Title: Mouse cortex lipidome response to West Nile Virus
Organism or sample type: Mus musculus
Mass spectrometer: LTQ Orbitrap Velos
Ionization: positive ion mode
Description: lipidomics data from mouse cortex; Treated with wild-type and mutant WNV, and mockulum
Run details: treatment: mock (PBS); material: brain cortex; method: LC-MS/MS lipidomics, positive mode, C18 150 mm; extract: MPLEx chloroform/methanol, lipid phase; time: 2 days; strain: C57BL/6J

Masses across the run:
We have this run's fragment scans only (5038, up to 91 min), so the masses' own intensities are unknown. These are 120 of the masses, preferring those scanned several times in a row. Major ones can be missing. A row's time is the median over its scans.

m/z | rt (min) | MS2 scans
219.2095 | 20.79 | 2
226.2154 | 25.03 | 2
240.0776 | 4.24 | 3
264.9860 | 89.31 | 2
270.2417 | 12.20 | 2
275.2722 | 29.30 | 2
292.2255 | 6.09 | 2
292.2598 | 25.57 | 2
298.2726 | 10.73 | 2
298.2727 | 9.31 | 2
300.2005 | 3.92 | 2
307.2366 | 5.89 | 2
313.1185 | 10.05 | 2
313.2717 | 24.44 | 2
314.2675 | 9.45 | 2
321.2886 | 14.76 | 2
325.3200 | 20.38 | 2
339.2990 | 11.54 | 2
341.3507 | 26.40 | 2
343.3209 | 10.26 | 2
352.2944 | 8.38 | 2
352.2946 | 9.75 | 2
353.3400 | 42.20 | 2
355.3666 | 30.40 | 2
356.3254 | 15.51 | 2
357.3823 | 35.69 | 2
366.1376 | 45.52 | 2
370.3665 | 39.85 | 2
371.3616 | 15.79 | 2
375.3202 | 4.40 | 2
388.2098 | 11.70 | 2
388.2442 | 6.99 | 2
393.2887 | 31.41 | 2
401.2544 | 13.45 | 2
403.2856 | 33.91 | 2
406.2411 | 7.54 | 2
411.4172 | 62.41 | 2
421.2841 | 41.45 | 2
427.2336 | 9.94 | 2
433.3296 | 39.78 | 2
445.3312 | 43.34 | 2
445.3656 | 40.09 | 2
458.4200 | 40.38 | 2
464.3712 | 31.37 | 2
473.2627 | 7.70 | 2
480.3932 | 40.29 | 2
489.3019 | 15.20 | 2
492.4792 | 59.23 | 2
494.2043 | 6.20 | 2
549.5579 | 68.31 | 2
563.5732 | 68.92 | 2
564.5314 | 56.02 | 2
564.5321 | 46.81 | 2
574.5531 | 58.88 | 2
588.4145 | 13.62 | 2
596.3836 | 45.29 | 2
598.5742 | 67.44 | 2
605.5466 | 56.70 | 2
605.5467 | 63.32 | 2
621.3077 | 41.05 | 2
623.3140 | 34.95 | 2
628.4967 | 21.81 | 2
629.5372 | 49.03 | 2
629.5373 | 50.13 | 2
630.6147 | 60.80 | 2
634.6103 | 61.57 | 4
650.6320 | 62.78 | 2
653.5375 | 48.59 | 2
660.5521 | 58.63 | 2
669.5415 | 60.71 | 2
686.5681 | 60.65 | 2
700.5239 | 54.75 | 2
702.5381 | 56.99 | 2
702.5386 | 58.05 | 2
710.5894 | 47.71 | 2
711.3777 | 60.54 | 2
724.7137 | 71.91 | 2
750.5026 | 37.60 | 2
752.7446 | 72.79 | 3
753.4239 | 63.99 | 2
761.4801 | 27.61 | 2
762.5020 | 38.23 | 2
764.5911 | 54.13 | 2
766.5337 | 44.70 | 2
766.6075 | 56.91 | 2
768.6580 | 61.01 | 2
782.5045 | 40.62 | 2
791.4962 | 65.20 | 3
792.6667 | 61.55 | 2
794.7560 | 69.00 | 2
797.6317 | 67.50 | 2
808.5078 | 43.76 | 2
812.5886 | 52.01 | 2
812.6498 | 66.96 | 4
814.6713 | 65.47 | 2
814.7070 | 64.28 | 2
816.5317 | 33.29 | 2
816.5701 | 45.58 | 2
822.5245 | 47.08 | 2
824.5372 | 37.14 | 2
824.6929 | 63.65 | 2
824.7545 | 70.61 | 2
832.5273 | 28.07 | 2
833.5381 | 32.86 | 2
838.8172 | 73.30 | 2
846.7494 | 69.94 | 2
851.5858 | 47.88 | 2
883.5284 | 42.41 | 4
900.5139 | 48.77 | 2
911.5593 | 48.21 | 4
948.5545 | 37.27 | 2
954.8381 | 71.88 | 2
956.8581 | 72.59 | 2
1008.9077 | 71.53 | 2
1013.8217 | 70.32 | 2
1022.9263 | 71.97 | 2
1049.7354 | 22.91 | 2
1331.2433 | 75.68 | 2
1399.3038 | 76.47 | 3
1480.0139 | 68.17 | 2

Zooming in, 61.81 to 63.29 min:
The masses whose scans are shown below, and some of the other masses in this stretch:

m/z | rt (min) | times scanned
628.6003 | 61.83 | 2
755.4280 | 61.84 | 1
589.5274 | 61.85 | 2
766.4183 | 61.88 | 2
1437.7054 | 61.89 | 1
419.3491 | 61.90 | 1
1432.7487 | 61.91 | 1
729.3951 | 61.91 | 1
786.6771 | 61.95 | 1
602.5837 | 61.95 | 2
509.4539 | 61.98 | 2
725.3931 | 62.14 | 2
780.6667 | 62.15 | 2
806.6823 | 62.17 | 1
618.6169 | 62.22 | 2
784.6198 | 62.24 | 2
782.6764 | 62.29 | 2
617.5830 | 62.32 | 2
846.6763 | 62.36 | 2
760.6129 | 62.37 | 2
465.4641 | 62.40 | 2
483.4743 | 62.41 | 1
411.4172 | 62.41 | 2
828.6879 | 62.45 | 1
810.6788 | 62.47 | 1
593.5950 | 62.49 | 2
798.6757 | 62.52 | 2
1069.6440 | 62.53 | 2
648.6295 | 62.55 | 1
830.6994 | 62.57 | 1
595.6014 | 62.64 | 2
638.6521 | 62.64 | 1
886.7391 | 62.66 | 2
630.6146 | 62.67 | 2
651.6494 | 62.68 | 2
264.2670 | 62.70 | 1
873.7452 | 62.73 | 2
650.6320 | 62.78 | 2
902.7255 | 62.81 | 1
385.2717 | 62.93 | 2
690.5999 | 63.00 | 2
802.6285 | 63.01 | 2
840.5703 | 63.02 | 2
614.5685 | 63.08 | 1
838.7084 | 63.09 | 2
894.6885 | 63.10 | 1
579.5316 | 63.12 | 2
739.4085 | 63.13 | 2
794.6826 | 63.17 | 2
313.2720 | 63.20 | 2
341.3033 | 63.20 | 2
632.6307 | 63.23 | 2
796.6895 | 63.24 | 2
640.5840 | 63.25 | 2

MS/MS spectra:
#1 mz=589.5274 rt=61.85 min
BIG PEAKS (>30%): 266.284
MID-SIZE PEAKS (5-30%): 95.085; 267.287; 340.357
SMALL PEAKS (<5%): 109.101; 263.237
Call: Ranked ion formulas (unconfirmed): C37H69N2O3+, score 0.79. If right, neutral C37H68N2O3, [M+H]+. If C37H69N2O3+: peaks explained: 340.357 C22H46NO+, 266.284 C18H36N+, 263.237 C18H31O+, 109.101 C8H13+, 95.085 C7H11+.

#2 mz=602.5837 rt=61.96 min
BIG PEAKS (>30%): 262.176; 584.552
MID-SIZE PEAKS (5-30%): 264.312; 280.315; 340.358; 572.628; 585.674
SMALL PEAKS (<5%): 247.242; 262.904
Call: Ion formula C40H76NO2+; adduct and structure open. This scan alone may not settle the call.

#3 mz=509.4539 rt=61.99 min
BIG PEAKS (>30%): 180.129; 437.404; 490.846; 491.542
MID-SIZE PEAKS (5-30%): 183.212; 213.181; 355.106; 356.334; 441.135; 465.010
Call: Best ion formula, uncertain: C32H61O4+. This scan alone may not settle the call. Some main peaks are unassigned, so the spectrum may be mixed.

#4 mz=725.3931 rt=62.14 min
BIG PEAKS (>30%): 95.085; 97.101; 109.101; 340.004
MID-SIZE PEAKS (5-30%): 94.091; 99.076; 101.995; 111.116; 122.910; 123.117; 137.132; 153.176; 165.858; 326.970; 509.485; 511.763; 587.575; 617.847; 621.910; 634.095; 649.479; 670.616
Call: Small ions: 137.132 C10H17+, 123.117 C9H15+, 111.116 C8H15+, 109.101 C8H13+, 97.101 C7H13+, 95.085 C7H11+.

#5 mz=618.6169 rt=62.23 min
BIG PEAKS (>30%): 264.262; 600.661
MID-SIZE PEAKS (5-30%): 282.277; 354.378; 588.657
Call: Ion formula C41H80NO2+; adduct and structure open. This scan alone may not settle the call. Some main peaks are unassigned, so the spectrum may be mixed.

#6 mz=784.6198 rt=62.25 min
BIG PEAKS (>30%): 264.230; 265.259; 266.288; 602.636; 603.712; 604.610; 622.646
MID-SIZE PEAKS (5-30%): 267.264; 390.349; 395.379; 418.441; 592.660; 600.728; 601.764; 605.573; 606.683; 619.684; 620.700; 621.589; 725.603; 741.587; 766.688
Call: Ion formula C45H87NO7P+; adduct and structure open. This scan alone may not settle the call.

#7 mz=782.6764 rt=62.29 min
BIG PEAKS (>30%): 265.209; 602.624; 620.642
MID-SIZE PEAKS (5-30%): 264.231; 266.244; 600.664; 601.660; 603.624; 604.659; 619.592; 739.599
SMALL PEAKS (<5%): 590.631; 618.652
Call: A weak lead: HexCer 41:1;O2, C47H91NO8, [M+H-H2O]+. The selected precursor is its M+2 isotope peak. Estimated probability 0.56.

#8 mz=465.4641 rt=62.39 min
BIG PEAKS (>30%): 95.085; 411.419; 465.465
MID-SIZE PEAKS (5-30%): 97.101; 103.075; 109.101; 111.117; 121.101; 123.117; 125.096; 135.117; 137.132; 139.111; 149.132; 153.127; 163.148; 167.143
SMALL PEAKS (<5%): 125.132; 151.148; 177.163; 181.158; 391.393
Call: Ranked ion formulas (unconfirmed): C31H61O2+, score 0.88. If C31H61O2+: fragments: 411.419 C27H55O2+, 391.393 C27H51O+, 181.158 C12H21O+, 177.163 C13H21+, 167.143 C11H19O+, 163.148 C12H19+, 153.127 C10H17O+, 151.148 C11H19+, 149.132 C11H17+, 139.111 C9H15O+, 137.132 C10H17+, 135.117 C10H15+, 125.132 C9H17+, 125.096 C8H13O+, 123.117 C9H15+, 121.101 C9H13+, 111.117 C8H15+, 109.101 C8H13+, 103.075 C5H11O2+, 97.101 C7H13+, 95.085 C7H11+.

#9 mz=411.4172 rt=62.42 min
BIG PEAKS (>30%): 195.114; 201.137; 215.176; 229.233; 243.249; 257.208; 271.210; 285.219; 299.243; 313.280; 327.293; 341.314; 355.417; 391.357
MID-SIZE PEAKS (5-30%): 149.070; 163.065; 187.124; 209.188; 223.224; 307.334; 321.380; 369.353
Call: Best ion formula, uncertain: C27H55O2+. This scan alone may not settle the call. Some main peaks are unassigned, so the spectrum may be mixed.

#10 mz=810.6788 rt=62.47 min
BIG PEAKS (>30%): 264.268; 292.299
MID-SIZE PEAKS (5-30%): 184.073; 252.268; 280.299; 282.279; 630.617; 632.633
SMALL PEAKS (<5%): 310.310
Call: [M+H]+ of HexCer 42:2;O2, C48H91NO8 (rule-based lipid annotation).
Peak assignments:
  m/z 632.633 C42H82NO2+
  m/z 630.617 C42H80NO2+
  m/z 310.310 C20H40NO+
  m/z 292.299 C20H38N+
  m/z 282.279 C18H36NO+
  m/z 280.299 C19H38N+
  m/z 264.268 C18H34N+
  m/z 252.268 C17H34N+

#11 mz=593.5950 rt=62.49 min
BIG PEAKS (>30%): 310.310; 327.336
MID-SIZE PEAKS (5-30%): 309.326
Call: Likely CCCCCCCCCCCCCCCCCC(=O)NCCNC(=O)CCCCCCCCCCCCCCCCC or a close isomer (C38H76N2O2, [M+H]+). Estimated probability 0.75.
Peak assignments:
  m/z 327.336 C20H43N2O+
  m/z 310.310 C20H40NO+
  m/z 309.326 C20H41N2+

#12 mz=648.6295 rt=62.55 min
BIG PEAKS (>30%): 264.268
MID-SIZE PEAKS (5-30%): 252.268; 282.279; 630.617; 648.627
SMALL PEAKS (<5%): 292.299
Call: C42H82NO3+; most likely C42H81NO3 as [M+H]+. No structure assigned. Estimated probability 1.00.
Peak assignments:
  m/z 648.627 C42H82NO3+ precursor
  m/z 630.617 C42H80NO2+
  m/z 292.299 C20H38N+
  m/z 282.279 C18H36NO+
  m/z 264.268 C18H34N+
  m/z 252.268 C17H34N+

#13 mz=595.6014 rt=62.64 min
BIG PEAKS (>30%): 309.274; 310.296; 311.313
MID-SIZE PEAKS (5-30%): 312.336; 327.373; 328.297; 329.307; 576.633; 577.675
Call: Best ion formula, uncertain: C38H77N2O2+. The selected precursor is its M+2 isotope peak.

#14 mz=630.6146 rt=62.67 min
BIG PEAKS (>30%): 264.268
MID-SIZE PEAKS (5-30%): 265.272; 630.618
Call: C42H80NO2+; most likely C42H81NO3 as [M+H-H2O]+. No structure assigned. Estimated probability 0.84.
Peak assignments:
  m/z 630.618 C42H80NO2+ precursor
  m/z 264.268 C18H34N+

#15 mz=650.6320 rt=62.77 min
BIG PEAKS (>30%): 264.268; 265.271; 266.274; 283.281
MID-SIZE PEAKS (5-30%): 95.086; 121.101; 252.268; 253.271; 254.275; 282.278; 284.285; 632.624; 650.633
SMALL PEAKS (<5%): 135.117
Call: Best ion formula, uncertain: C42H82NO3+. The selected precursor is its M+2 isotope peak.

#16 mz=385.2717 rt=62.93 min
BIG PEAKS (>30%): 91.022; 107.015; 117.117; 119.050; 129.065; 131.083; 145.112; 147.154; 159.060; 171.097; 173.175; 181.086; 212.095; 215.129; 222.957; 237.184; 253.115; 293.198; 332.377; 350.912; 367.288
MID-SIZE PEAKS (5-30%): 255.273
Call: Ion formula C25H37O3+; adduct and structure open. This scan alone may not settle the call. Some main peaks are unassigned, so the spectrum may be mixed.

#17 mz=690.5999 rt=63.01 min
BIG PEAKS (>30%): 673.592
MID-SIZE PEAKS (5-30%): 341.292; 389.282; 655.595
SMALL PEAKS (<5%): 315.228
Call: Best ion formula, uncertain: C43H80NO5+. Some main peaks are unassigned, so the spectrum may be mixed.

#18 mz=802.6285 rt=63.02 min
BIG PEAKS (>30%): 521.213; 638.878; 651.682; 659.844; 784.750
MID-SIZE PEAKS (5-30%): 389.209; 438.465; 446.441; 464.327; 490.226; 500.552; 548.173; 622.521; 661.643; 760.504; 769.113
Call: Best ion formula, uncertain: C45H89NO8P+.

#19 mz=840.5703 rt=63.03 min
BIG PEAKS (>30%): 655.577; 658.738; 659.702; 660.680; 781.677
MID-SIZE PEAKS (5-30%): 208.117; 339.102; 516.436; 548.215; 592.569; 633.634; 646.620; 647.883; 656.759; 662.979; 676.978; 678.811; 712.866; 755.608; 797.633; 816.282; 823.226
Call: Best ion formula, uncertain: C46H83NO10P+.

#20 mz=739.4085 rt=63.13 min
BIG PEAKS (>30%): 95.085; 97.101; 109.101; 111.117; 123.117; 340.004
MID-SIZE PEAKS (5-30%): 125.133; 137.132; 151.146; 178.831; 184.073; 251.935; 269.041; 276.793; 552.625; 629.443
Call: Small ions: 137.132 C10H17+, 125.133 C9H17+, 123.117 C9H15+, 111.117 C8H15+, 109.101 C8H13+, 97.101 C7H13+, 95.085 C7H11+.

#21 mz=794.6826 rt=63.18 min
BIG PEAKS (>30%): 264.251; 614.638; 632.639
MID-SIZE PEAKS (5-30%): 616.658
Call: Ion formula C48H92NO7+; adduct and structure open. This scan alone may not settle the call.

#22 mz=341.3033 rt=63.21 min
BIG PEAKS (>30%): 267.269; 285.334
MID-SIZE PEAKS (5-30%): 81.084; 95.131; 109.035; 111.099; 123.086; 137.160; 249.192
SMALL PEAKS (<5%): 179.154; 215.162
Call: Ion formula C21H41O3+; adduct and structure open. This scan alone may not settle the call. Some main peaks are unassigned, so the spectrum may be mixed.

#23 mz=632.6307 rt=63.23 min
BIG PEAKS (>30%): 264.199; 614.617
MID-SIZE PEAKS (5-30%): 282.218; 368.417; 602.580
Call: Best ion formula, uncertain: C42H82NO2+. This scan alone may not settle the call.

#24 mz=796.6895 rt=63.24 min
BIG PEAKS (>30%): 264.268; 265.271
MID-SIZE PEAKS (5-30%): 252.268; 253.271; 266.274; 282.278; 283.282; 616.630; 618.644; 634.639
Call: Best ion formula, uncertain: C48H92NO7+. The selected precursor is its M+2 isotope peak.

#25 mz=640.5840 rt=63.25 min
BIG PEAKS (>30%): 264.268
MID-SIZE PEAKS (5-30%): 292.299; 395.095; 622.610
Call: A weak lead: Cer 39:1;O4, C39H77NO5, [M+H]+. Estimated probability 0.77.
Peak assignments:
  m/z 292.299 C20H38N+
  m/z 264.268 C18H34N+

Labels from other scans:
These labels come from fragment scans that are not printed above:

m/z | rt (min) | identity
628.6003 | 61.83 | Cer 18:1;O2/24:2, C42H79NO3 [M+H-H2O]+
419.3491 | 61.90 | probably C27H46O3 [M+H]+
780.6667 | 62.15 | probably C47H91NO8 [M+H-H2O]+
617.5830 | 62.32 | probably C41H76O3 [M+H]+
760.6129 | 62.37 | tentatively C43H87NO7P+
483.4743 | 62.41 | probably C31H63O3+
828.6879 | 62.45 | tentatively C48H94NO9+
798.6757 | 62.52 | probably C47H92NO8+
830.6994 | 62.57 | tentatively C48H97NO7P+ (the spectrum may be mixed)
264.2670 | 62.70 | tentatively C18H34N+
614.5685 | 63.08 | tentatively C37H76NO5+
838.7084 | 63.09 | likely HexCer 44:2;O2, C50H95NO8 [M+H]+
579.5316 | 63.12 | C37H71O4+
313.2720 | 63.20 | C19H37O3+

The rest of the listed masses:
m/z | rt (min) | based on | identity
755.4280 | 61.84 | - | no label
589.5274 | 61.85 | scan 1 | no label
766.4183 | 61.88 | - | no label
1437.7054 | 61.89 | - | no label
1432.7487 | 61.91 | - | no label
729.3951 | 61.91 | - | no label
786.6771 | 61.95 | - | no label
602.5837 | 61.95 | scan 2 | probably C40H76NO2+
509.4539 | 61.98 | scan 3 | tentatively C32H61O4+ (the spectrum may be mixed)
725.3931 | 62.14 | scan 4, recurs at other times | no label (perhaps background, or a peak's tail)
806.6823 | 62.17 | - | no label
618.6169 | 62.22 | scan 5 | probably C41H80NO2+ (the spectrum may be mixed)
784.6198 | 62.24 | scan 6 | probably C45H87NO7P+
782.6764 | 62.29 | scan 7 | perhaps an isotope peak of C47H90NO7+
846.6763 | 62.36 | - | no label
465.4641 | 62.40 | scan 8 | no label
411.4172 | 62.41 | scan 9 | tentatively C27H55O2+ (the spectrum may be mixed)
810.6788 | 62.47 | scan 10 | HexCer 42:2;O2, C48H91NO8 [M+H]+
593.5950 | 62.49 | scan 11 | likely CCCCCCCCCCCCCCCCCC(=O)NCCNC(=O)CCCCCCCCCCCCCCCCC or an isomer, C38H76N2O2 [M+H]+, usually a lab contaminant
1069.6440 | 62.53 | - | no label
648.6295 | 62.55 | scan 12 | probably C42H81NO3 [M+H]+
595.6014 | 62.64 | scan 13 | perhaps an isotope peak of C38H77N2O2+
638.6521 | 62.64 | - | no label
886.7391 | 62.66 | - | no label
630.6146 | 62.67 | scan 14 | probably C42H81NO3 [M+H-H2O]+
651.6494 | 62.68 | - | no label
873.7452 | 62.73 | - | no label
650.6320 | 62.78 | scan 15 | perhaps an isotope peak of C42H82NO3+
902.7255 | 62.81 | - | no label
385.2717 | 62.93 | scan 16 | probably C25H37O3+ (the spectrum may be mixed)
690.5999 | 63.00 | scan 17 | tentatively C43H80NO5+ (the spectrum may be mixed)
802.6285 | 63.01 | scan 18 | tentatively C45H89NO8P+
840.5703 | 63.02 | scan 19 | tentatively C46H83NO10P+
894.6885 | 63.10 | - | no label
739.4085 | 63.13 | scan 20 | no label
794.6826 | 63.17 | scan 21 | probably C48H92NO7+
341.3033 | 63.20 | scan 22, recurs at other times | probably C21H41O3+ (the spectrum may be mixed) (perhaps background, or a peak's tail)
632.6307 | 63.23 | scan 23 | tentatively C42H82NO2+
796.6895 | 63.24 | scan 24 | perhaps an isotope peak of C48H92NO7+
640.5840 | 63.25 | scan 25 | tentatively Cer 39:1;O4, C39H77NO5 [M+H]+